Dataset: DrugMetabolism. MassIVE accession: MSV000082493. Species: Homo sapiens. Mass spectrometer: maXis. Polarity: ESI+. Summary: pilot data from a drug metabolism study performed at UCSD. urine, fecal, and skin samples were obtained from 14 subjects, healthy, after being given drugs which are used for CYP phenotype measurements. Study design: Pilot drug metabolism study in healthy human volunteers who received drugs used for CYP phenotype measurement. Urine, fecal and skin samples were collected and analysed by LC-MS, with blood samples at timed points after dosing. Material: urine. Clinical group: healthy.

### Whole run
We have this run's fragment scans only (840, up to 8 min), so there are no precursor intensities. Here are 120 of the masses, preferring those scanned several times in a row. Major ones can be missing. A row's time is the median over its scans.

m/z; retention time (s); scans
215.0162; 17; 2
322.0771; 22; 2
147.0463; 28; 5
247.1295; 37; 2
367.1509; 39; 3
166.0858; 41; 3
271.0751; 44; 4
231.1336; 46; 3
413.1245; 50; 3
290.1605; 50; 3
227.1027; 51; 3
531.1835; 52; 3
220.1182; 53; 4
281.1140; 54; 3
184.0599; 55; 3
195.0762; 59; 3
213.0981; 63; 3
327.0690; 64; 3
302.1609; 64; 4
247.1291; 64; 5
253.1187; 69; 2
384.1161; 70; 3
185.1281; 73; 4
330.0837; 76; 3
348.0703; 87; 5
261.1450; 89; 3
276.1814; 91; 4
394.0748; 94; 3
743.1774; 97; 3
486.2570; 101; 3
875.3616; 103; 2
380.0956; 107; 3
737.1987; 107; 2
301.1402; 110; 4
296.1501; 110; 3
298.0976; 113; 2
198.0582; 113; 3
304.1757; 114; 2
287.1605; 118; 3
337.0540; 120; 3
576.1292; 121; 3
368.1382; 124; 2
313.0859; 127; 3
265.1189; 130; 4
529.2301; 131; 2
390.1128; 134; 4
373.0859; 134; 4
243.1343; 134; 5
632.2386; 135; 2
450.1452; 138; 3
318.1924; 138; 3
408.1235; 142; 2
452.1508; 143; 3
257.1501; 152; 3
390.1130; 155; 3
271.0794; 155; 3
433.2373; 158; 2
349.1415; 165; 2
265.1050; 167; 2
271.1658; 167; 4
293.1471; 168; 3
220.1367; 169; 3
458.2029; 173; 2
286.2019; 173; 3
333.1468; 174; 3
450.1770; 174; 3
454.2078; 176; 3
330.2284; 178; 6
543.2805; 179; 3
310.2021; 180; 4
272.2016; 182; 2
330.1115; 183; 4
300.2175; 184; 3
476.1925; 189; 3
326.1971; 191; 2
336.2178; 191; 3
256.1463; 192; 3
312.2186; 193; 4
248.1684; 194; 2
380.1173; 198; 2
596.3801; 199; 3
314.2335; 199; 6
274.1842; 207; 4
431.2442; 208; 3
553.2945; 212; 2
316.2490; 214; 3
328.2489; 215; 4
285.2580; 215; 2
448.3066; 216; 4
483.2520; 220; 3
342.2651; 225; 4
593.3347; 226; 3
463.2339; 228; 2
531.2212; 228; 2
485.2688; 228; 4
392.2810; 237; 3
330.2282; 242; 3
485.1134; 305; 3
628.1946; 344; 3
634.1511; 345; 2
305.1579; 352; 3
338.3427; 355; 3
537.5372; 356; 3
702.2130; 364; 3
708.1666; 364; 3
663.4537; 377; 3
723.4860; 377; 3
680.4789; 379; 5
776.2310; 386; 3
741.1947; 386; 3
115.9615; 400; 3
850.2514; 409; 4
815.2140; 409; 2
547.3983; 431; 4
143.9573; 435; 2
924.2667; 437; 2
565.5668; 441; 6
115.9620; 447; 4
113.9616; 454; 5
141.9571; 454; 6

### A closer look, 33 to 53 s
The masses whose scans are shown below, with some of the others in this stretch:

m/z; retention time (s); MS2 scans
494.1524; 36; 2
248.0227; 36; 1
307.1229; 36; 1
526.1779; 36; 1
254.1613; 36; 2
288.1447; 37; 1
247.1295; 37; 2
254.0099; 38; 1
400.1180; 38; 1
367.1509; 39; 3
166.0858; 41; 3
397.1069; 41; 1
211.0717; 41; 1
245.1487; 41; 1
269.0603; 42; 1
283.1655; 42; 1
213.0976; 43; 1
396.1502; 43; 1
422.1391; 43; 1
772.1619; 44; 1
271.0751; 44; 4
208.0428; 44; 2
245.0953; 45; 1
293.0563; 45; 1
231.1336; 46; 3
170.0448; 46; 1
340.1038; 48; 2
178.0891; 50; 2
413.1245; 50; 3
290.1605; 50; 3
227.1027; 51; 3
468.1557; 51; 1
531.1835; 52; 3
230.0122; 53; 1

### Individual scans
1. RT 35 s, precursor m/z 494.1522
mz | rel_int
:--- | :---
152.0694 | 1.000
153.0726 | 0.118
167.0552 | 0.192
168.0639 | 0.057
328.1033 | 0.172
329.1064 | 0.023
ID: Fragments with one fitting formula: 152.0694 C8H10NO2+. No formula scored well. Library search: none.

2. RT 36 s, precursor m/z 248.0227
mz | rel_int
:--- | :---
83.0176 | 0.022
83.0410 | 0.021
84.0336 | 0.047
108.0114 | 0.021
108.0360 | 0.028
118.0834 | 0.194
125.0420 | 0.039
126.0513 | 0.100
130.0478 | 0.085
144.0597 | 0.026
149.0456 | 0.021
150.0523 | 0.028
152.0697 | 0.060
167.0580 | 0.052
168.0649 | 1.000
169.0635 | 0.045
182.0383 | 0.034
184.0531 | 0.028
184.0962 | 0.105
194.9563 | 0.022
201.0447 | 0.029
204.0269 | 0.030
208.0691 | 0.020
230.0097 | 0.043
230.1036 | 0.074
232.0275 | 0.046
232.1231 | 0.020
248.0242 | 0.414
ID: Neutral losses: SO3 to 168.0649. Assigned product ions: 168.0649 C8H10NO3+, 152.0697 C8H10NO2+. Best ion formula, uncertain: C8H10NO6S+. Estimated probability 0.80.

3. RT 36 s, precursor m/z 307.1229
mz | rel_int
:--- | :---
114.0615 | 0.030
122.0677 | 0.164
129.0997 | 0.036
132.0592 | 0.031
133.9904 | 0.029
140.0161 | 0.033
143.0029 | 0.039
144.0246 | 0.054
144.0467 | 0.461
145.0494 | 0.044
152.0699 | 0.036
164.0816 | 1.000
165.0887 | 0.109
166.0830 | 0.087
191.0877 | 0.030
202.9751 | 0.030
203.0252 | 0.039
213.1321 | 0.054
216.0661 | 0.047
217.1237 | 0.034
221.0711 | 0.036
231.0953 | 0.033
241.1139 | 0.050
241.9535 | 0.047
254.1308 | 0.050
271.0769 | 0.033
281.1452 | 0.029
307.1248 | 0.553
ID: Tentative formulas, best first: C14H19N4O2S+, score 0.31. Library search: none.

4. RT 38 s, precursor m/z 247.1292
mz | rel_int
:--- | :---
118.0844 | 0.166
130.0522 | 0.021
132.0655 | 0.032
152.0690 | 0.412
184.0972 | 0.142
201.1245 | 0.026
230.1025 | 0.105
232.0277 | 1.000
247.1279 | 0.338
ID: Neutral losses: C5H7NO3 to 118.0844. Composition C10H19N2O5+; not identified further. A better scan would help confirm this.

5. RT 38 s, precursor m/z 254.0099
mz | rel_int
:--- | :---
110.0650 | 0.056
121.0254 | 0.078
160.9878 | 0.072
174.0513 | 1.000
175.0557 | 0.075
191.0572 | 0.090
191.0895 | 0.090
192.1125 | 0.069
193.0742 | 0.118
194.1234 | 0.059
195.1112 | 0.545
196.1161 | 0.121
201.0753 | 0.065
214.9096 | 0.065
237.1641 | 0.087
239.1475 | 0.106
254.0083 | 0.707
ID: Neutral losses: SO3 to 174.0513. Likely Paracetamol sulfate, CC(=O)Nc1ccc(OS(=O)(=O)O)cc1 (C8H9NO5S, [M+Na]+). Estimated probability 0.85. Class: Organic sulfuric acids and derivatives. Another ion of the same compound would help confirm this.

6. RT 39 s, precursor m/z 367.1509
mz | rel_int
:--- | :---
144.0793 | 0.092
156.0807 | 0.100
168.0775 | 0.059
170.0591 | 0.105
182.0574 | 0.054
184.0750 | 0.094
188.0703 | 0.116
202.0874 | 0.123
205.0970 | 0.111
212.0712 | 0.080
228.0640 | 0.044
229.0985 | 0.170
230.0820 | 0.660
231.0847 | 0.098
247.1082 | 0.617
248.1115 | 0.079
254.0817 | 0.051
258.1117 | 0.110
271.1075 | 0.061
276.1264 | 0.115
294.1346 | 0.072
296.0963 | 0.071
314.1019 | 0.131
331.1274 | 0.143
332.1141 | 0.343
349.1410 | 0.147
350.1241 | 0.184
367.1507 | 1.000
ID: Neutral losses: 2 H2O to 331.1274, C6H10O5 to 205.0970. Fragments with one fitting formula: 144.0793 C10H10N+. No formula scored well. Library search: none.

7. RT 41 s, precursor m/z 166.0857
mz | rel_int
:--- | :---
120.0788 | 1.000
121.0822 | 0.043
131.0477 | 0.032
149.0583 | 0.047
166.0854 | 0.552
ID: Losses: H3N (ammonia) to 149.0583. [M+H]+ of Phenylalanine (C9H11NO2); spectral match. c1ccccc1CC(N)C(=O)O Stereochemistry is not determined. Belongs to Organic acids and derivatives / Carboxylic acids and derivatives.

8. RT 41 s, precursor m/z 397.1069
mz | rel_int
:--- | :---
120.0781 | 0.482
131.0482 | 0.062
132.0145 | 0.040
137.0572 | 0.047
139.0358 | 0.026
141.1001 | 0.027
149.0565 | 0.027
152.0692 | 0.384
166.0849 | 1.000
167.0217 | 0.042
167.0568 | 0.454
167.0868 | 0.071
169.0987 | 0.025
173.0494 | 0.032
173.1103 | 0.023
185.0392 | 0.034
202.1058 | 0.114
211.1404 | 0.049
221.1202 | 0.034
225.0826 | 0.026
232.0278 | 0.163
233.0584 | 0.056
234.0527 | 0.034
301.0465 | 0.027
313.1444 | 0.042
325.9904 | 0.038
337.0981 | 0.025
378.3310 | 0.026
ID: Best ion formula, uncertain: C17H21N2O7S+. Estimated probability 0.53. Class: Carboxylic acids and derivatives.

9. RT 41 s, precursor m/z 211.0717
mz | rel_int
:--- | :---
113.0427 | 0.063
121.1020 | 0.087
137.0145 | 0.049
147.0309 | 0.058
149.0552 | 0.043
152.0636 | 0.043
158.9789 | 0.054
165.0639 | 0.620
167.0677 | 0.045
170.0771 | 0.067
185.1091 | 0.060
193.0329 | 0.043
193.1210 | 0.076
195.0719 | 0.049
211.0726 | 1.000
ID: Neutral losses: CH2O2 to 165.0639. Tentative formulas, best first: C9H11N2O4+, score 0.83. The first would be C9H10N2O4 as [M+H]+. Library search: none.

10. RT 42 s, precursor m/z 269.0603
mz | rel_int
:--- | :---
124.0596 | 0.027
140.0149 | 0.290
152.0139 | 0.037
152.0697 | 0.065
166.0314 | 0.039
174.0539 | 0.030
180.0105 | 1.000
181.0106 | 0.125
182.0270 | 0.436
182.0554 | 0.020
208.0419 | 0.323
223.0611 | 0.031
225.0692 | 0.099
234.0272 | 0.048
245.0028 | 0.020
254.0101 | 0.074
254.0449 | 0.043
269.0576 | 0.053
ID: Best ion formula, uncertain: C11H13N2O4S+. A better scan would help confirm this. Estimated probability 0.85.

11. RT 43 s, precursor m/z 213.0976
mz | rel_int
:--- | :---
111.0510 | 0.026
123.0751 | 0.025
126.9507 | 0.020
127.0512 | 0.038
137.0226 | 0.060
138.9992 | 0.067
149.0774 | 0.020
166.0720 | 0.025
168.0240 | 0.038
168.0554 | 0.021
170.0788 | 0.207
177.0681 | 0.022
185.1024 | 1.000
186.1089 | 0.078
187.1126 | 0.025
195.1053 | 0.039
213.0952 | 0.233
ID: Best ion formula, uncertain: C8H13N4O3+. A better scan would help confirm this. Estimated probability 0.86.

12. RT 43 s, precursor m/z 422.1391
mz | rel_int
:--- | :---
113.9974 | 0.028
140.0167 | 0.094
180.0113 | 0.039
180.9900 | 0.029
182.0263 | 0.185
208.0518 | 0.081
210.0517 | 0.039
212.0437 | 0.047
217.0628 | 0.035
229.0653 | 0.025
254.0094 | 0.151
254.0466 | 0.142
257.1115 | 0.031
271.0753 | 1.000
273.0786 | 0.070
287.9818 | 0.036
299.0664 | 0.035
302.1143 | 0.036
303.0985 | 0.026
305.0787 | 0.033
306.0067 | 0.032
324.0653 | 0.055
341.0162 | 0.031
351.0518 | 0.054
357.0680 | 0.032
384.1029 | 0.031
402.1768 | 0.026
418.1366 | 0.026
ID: Assigned ions: 324.0653 C18H14NO3S+, 254.0466 C11H12NO4S+, 254.0094 C10H8NO5S+, 212.0437 C11H6N3O2+, 208.0518 C9H10N3OS+, 182.0263 C8H8NO2S+. Best ion formula, uncertain: C19H24N3O6S+. Estimated probability 0.53.

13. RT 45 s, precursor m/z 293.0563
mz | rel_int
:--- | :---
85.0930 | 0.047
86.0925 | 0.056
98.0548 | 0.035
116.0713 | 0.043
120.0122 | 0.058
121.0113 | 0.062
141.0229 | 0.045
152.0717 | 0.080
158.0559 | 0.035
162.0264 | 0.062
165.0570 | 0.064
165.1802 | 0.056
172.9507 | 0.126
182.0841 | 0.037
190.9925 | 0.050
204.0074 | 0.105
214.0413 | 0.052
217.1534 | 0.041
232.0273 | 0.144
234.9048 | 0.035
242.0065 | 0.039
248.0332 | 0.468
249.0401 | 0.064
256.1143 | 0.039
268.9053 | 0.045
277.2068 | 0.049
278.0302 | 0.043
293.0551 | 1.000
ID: Neutral losses: CH3NO to 248.0332. Composition C11H14N2NaO4S+; not identified further. Another ion of the same compound would help confirm this.

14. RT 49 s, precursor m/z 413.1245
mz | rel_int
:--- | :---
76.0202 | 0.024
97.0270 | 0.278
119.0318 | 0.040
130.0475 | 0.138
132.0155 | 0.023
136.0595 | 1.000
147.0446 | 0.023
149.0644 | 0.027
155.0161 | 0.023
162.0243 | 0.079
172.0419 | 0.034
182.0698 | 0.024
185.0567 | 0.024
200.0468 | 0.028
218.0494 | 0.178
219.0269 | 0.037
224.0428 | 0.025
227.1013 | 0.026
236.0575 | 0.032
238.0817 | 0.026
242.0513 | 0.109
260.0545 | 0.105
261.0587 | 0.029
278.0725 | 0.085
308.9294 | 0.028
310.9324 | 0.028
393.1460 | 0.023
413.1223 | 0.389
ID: C15H21N6O6S+; most likely C15H20N6O6S as [M+H]+. No structure assigned. Estimated probability 0.94. Class: 5'-deoxyribonucleosides.
Ranked candidates for C15H20N6O6S [M+H]+:
- 22% CC(=O)NC(CSCC1OC(n2cnc3c(N)ncnc32)C(O)C1O)C(=O)O (in silico)
- 78% something else

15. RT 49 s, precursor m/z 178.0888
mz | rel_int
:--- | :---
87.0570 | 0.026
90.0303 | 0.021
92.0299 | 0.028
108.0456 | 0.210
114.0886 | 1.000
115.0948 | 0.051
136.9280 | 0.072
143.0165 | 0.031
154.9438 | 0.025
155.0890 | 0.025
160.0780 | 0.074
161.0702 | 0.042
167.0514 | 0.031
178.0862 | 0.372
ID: Composition C7H16NO2S+; not identified further. A better scan would help confirm this. Some main peaks are unassigned, so the spectrum may be mixed.

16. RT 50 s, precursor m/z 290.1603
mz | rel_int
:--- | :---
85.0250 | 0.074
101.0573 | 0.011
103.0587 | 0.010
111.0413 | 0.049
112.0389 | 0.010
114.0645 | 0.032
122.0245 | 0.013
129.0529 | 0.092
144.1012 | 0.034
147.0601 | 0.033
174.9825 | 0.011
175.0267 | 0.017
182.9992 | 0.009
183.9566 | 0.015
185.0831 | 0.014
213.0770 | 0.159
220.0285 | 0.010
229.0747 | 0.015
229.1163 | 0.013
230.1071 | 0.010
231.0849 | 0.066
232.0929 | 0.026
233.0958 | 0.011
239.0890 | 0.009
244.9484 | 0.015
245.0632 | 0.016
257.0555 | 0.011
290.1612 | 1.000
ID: Neutral losses: C3H9N to 231.0849, C6H10O4 to 144.1012. Fragments with one fitting formula: 144.1012 C7H14NO2+, 112.0389 C5H6NO2+. No formula scored well. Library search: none.

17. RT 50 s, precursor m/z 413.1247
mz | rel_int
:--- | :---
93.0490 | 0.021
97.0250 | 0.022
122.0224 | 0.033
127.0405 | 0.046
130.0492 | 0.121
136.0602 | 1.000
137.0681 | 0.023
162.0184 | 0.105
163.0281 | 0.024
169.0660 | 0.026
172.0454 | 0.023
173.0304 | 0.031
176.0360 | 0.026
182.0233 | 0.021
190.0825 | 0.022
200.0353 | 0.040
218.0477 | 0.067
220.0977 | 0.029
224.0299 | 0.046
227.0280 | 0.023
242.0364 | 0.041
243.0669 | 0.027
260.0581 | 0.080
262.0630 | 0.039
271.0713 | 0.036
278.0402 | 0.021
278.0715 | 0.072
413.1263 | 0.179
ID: C15H21N6O6S+; most likely C15H20N6O6S as [M+H]+. No structure assigned. Estimated probability 0.92. Class: 5'-deoxyribonucleosides.
Ranked candidates for C15H20N6O6S [M+H]+:
- 22% CC(=O)NC(CSCC1OC(n2cnc3c(N)ncnc32)C(O)C1O)C(=O)O (in silico)
- 78% something else

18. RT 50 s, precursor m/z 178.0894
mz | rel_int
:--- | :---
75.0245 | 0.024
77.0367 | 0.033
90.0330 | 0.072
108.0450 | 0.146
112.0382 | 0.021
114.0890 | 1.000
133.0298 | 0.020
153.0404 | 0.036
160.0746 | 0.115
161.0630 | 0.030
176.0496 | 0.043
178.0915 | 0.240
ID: Best ion formula, uncertain: C7H16NO2S+. The call may need more than this one scan. Some main peaks are unassigned, so the spectrum may be mixed.

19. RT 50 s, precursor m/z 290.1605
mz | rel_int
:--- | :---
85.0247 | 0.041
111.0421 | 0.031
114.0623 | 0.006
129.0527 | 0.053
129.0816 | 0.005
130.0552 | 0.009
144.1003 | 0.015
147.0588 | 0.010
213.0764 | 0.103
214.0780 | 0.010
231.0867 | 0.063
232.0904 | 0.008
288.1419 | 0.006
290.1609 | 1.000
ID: Neutral losses: C6H10O4 to 144.1003. No formula scored well. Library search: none.

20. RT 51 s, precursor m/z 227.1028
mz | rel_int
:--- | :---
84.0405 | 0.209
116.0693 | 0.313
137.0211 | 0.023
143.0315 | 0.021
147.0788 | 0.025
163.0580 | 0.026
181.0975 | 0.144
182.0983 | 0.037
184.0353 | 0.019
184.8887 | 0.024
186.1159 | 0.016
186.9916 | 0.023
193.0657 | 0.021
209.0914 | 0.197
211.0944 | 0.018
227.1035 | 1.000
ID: Neutral losses: H2O to 209.0914. Fragments with one fitting formula: 116.0693 C5H10NO2+. No formula scored well. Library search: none.

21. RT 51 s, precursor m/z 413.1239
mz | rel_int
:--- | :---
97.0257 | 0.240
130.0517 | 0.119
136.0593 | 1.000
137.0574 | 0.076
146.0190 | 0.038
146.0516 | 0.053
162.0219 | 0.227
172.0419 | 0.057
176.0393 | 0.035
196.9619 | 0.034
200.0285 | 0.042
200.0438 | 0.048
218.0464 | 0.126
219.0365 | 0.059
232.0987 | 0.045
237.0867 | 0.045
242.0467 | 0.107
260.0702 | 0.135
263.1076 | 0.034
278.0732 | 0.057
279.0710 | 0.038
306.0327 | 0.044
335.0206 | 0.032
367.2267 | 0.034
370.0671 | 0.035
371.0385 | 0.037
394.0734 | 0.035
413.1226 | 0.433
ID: Best ion formula, uncertain: C15H21N6O6S+. Estimated probability 0.56.

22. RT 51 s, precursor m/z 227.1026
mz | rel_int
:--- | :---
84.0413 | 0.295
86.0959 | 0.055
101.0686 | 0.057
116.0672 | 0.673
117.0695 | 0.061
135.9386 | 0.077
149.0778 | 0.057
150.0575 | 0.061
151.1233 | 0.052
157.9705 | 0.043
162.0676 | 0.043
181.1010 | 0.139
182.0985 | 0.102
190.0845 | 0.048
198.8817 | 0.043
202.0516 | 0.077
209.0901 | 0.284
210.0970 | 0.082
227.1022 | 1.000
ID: Neutral losses: H2O to 209.0901. Composition C10H15N2O4+; not identified further. A better scan would help confirm this.

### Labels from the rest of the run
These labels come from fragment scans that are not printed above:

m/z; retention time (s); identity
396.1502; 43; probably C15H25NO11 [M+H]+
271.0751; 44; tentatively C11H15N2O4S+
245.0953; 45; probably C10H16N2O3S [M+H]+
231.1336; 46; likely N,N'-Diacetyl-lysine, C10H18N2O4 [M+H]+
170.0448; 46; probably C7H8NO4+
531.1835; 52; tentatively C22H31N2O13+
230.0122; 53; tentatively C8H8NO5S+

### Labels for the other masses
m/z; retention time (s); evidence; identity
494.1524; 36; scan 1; not assigned
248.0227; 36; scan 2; tentatively C8H10NO6S+
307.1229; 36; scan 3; not assigned
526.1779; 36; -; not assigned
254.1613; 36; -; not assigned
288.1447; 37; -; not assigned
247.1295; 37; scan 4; probably C10H19N2O5+
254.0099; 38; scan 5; likely Paracetamol sulfate, C8H9NO5S [M+Na]+
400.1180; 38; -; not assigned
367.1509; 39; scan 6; not assigned
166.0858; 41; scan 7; putatively Phenylalanine, C9H11NO2 [M+H]+
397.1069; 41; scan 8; tentatively C17H21N2O7S+
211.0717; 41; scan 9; not assigned
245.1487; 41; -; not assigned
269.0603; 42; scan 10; tentatively C11H13N2O4S+
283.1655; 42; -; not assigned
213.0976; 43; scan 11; tentatively C8H13N4O3+
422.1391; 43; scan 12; tentatively C19H24N3O6S+
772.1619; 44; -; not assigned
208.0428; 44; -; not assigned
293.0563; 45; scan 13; probably C11H14N2NaO4S+
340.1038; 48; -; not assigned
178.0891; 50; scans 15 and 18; probably C7H16NO2S+ (the spectrum may be mixed)
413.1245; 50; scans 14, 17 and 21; probably C15H20N6O6S [M+H]+
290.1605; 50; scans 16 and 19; not assigned
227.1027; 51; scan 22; probably C10H15N2O4+
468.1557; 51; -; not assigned